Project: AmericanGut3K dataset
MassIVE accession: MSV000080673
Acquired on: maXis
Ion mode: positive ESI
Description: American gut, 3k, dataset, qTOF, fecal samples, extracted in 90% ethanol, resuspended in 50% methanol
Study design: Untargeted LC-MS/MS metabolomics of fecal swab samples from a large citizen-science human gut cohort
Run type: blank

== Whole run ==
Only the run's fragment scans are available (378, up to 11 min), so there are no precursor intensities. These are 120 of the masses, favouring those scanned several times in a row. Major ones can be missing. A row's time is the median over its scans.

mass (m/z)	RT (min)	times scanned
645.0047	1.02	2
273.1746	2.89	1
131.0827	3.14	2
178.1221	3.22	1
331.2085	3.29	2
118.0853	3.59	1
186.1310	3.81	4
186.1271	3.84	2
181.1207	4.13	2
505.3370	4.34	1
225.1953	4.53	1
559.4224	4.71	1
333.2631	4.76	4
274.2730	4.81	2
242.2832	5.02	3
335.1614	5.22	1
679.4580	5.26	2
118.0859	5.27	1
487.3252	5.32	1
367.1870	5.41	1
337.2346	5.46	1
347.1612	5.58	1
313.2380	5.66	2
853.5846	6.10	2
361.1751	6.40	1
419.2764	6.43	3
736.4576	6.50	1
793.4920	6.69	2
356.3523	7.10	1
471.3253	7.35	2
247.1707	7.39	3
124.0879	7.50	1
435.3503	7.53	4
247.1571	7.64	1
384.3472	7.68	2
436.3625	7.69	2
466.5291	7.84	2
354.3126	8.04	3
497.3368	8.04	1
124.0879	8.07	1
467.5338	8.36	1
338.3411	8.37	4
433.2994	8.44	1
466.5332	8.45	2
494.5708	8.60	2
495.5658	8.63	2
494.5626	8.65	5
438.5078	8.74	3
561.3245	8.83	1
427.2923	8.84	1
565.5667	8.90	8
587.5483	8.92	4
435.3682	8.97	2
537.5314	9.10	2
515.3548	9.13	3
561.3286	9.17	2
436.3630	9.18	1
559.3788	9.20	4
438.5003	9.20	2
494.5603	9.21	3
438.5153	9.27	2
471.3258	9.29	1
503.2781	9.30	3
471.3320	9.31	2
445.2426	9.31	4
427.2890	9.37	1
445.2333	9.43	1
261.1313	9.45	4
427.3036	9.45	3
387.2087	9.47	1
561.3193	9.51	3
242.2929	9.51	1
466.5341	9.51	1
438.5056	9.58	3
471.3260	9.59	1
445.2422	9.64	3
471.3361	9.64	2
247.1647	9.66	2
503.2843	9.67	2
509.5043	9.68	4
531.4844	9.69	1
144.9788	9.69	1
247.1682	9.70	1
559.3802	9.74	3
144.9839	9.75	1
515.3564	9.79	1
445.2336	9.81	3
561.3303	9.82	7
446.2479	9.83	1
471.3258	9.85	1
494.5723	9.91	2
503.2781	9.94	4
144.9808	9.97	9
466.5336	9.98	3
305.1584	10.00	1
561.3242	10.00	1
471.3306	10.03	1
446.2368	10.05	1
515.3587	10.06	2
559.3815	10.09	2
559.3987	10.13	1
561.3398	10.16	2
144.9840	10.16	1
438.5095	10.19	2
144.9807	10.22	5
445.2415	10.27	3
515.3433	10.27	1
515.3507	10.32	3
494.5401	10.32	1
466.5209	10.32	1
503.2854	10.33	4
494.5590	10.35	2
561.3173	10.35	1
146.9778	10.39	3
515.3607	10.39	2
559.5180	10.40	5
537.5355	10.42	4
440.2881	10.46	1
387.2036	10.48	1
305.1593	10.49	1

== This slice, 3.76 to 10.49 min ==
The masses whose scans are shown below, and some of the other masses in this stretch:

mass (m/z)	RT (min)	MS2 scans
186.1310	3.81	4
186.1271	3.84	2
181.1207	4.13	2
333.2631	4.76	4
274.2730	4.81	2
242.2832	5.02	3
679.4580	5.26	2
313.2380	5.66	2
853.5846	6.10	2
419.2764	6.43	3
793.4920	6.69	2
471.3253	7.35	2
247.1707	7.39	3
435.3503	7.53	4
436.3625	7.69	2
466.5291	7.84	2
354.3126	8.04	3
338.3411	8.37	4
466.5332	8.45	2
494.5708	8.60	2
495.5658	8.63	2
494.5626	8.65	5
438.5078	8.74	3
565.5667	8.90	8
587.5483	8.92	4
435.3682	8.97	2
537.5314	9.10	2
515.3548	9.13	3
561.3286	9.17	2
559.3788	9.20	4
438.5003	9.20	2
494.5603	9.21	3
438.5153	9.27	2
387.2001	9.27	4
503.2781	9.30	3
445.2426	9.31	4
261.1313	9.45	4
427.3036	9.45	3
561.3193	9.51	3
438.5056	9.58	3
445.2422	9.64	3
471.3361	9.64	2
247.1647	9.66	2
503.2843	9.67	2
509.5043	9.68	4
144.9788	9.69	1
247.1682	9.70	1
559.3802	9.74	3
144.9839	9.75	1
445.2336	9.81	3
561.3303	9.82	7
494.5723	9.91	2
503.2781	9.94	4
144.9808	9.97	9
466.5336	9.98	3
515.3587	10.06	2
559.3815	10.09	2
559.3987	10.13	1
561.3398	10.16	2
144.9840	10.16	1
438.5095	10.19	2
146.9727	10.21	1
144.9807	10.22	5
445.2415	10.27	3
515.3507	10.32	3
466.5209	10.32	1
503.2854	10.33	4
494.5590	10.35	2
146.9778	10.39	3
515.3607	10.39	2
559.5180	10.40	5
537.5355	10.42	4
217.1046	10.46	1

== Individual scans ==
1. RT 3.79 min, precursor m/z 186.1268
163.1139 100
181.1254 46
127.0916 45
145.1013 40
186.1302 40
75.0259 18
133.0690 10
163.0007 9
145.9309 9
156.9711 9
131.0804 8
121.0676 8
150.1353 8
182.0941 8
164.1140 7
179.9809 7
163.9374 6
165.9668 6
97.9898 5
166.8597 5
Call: Low-mass fragments fit 145.1013 C11H13+. No confident formula. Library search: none.

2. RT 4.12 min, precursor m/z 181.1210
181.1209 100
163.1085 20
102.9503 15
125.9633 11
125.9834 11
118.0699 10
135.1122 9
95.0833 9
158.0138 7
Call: Composition C11H17O2+; not identified further. This scan alone may not settle the call.

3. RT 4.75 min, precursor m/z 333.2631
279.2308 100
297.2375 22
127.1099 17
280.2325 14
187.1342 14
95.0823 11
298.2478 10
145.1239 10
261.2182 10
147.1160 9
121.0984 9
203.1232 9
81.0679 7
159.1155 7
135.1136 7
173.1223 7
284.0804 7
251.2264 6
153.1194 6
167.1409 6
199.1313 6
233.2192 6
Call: C18H37O5+; most likely C18H36O5 as [M+H]+. No structure assigned. This scan alone may not settle the call.
Fragment ions: 279.2308 C18H31O2+ loss of 3 H2O; 159.1155 C12H15+; 147.1160 C11H15+

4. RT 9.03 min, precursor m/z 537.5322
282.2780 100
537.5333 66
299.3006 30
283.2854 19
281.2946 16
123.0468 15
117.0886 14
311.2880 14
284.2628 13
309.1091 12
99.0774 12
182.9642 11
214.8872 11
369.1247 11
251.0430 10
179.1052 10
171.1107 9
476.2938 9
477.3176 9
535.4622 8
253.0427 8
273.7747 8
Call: Ion formula probably C34H69N2O2+. This scan alone may not settle the call.

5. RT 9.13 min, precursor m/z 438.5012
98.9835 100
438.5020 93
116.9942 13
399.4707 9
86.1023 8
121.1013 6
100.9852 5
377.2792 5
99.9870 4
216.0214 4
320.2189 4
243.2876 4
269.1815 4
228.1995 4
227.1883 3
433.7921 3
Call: Likely inorganic or metal-containing ion.

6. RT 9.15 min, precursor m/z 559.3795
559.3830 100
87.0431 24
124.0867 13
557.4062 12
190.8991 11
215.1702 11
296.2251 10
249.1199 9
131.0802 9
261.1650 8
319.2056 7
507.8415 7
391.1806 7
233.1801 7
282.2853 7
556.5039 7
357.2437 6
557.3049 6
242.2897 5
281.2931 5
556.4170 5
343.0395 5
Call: Low-mass fragments fit 131.0802 C5H11N2O2+, 87.0431 C4H7O2+. No confident formula. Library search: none.

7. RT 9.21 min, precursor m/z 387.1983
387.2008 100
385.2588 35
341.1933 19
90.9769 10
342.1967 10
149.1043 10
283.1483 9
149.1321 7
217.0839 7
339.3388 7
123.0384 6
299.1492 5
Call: Precursor loses CH2O2 to 341.1933. Low-mass fragments fit 149.1321 C11H17+. No confident formula. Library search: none.

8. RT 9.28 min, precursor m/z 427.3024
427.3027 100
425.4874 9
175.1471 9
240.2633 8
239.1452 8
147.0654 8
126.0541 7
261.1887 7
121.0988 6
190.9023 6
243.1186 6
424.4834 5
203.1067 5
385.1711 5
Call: Ion formula probably C22H44NaO6+. This scan alone may not settle the call.

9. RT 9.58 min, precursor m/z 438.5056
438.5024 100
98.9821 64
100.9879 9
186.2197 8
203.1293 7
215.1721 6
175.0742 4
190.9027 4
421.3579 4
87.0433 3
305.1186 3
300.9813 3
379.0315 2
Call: Likely inorganic or metal-containing ion. This scan alone may not settle the call.

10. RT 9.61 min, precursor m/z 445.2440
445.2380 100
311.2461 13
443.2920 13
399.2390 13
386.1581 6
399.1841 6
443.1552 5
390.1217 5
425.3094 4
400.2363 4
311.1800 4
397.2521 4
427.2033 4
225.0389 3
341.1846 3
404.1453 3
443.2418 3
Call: Precursor loses CH2O2 to 399.2390. Candidate ion formulas, none certain: C23H33N4O5+ 0.11. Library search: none.

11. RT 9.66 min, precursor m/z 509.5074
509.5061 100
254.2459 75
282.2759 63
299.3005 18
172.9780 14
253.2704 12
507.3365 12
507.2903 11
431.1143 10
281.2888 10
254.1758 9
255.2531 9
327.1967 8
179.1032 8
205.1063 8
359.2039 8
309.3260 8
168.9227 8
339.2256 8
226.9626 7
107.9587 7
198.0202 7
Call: Ion formula probably C32H65N2O2+. This scan alone may not settle the call.

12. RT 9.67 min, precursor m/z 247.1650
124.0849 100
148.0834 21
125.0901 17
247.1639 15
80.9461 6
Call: Composition C11H23N2O4+; not identified further. This scan alone may not settle the call.

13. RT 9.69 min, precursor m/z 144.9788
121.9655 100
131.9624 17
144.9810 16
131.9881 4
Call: Likely inorganic or metal-containing ion. This scan alone may not settle the call.

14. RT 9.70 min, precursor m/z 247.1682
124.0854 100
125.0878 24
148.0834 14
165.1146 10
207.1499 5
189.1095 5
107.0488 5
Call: Ion formula probably C12H19N6+. This scan alone may not settle the call. Some main peaks are unassigned, so the spectrum may be mixed.

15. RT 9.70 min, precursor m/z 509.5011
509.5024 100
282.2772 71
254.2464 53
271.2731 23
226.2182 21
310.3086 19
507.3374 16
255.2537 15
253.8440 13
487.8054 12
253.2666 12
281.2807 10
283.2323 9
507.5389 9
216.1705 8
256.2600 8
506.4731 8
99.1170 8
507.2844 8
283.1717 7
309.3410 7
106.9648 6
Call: Ion formula probably C32H65N2O2+. This scan alone may not settle the call.
Fragment ions: 509.5024 C32H65N2O2+ (precursor); 310.3086 C20H40NO+; 282.2772 C18H36NO+; 271.2731 C16H35N2O+; 254.2464 C16H32NO+; 99.1170 C7H15+

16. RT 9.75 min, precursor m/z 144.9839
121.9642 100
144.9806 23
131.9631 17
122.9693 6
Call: Ion formula probably C5H2N2NaS+. This scan alone may not settle the call. Some main peaks are unassigned, so the spectrum may be mixed.

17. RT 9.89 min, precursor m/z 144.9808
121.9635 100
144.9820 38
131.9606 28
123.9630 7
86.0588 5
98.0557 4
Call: Likely inorganic or metal-containing ion.

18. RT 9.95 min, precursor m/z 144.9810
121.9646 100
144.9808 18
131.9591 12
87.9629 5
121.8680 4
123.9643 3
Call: Likely inorganic or metal-containing ion.

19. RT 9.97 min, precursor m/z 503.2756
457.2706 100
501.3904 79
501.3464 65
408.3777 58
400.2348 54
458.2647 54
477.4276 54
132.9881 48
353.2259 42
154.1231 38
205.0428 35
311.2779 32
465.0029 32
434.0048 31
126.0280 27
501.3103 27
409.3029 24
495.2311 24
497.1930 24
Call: Precursor loses CH2O2 to 457.2706. Low-mass fragments fit 154.1231 C9H16NO+. No confident formula. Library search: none.

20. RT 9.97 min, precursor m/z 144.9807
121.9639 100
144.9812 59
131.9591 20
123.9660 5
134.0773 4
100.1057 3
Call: Likely inorganic or metal-containing ion.

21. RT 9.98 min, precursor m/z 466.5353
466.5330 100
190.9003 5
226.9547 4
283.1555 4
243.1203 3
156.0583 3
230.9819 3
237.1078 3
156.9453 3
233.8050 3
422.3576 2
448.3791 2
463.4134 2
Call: Ion formula probably C32H68N+. This scan alone may not settle the call.

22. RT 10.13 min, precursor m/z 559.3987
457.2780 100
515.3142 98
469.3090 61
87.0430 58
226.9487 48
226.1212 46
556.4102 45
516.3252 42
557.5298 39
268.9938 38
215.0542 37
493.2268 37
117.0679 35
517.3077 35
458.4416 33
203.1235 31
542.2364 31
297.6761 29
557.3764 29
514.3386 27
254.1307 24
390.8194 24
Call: Precursor loses C2H7N to 514.3386. Low-mass fragments fit 87.0430 C4H7O2+. No confident formula. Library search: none.

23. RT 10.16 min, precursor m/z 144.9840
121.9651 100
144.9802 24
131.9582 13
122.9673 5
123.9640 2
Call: Ion formula probably C5H2N2NaS+. This scan alone may not settle the call. Some main peaks are unassigned, so the spectrum may be mixed.

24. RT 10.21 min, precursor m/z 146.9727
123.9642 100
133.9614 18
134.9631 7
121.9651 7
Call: Likely inorganic or metal-containing ion.

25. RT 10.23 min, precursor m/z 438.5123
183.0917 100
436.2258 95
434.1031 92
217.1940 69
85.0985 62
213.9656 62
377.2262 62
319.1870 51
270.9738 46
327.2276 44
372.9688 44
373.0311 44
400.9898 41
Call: Likely inorganic or metal-containing ion. This scan alone may not settle the call.

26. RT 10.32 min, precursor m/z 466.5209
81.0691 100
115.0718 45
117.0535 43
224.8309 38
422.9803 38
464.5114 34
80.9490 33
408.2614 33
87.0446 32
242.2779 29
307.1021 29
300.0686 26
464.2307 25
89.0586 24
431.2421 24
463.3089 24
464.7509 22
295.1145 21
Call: Low-mass fragments fit 117.0535 C5H9O3+, 89.0586 C4H9O2+, 87.0446 C4H7O2+, 81.0691 C6H9+. Often a marker: 89.0586 (polyethylene glycol unit); isomers are possible. No confident formula. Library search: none.

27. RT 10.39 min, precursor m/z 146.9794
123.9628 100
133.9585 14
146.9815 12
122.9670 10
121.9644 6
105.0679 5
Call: Likely inorganic or metal-containing ion.

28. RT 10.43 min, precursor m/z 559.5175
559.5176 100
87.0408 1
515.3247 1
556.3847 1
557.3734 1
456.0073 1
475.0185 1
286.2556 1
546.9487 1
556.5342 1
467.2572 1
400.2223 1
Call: Ion formula probably C34H68N2NaO2+. This ion alone may not settle the call.

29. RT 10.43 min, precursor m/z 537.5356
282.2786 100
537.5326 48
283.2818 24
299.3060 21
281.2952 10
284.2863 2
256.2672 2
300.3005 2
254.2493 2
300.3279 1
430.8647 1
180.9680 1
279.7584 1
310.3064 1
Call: [M+H]+ of C34H68N2O2; a weak lead is N-[2-(hexadecanoylamino)ethyl]hexadecanamide, CCCCCCCCCCCCCCCC(=O)NCCNC(=O)CCCCCCCCCCCCCCC or something close to it. Class: Fatty Acyls.
Fragment ions: 537.5326 C34H69N2O2+ (precursor); 299.3060 C18H39N2O+; 282.2786 C18H36NO+; 281.2952 C18H37N2+

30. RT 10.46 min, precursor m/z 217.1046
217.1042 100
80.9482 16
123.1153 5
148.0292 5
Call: Likely inorganic or metal-containing ion. This scan alone may not settle the call.

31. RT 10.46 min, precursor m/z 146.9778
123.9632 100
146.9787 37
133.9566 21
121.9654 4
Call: Likely inorganic or metal-containing ion.

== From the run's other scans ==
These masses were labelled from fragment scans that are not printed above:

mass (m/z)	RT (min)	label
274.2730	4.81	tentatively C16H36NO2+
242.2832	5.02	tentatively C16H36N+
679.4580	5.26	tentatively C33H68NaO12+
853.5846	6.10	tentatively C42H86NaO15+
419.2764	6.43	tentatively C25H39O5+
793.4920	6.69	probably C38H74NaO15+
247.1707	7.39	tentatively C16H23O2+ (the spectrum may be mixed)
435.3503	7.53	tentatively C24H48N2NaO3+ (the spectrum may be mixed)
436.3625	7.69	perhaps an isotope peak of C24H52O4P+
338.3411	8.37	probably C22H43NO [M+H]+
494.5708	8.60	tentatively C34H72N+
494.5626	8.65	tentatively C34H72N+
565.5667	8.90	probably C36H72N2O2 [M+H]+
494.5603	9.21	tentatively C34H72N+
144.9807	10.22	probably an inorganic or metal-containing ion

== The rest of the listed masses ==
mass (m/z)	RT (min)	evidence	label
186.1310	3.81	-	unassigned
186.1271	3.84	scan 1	unassigned
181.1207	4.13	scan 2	probably C11H17O2+
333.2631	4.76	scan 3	probably C18H36O5 [M+H]+
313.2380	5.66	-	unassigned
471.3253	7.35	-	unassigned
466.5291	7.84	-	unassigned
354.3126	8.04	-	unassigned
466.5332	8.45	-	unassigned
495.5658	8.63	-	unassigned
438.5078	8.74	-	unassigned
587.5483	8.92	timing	probably [M+Na]+ of the molecule that gives 565.5667 (C36H72N2O2)
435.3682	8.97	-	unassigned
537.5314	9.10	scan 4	tentatively C34H69N2O2+
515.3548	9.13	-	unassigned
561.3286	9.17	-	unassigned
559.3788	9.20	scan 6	unassigned
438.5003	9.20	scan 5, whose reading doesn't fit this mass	unassigned
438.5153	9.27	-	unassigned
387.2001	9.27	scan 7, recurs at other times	unassigned (perhaps background, or a peak's tail)
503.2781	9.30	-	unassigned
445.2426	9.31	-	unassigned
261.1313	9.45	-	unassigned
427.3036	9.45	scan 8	tentatively C22H44NaO6+
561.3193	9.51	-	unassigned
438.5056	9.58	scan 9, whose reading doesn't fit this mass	unassigned
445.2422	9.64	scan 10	unassigned
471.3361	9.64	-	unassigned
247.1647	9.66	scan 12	probably C11H23N2O4+
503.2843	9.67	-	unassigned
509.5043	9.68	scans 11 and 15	tentatively C32H65N2O2+
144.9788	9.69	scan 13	probably an inorganic or metal-containing ion
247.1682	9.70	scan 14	tentatively C12H19N6+ (the spectrum may be mixed)
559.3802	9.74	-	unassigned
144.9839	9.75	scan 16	tentatively C5H2N2NaS+ (the spectrum may be mixed)
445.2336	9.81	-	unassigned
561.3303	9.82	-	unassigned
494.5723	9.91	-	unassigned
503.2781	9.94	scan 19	unassigned
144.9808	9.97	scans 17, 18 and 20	probably an inorganic or metal-containing ion
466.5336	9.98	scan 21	tentatively C32H68N+
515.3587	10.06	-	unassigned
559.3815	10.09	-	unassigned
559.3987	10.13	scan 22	unassigned
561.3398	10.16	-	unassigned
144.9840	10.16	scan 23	tentatively C5H2N2NaS+ (the spectrum may be mixed)
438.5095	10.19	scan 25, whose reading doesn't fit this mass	unassigned
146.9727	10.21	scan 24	probably an inorganic or metal-containing ion
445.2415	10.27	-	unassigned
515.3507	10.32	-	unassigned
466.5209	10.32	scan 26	unassigned
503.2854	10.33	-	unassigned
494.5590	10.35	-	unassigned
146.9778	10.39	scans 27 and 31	probably an inorganic or metal-containing ion
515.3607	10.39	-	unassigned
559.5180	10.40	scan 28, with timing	probably [M+Na]+ of the molecule that gives 537.5355 (tentatively N-[2-(hexadecanoylamino)ethyl]hexadecanamide or an isomer), usually a lab contaminant
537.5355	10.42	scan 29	tentatively N-[2-(hexadecanoylamino)ethyl]hexadecanamide or an isomer, C34H68N2O2 [M+H]+, usually a lab contaminant
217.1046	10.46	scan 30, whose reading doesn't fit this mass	unassigned

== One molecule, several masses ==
- At 8.90 min, 2 masses probably come from one molecule, C36H72N2O2: 565.5667 [M+H]+ and 587.5483 [M+Na]+.
- At 10.42 min, 2 masses probably come from one molecule, tentatively N-[2-(hexadecanoylamino)ethyl]hexadecanamide or an isomer (C34H68N2O2), usually a lab contaminant: 537.5355 [M+H]+ and 559.5180 [M+Na]+.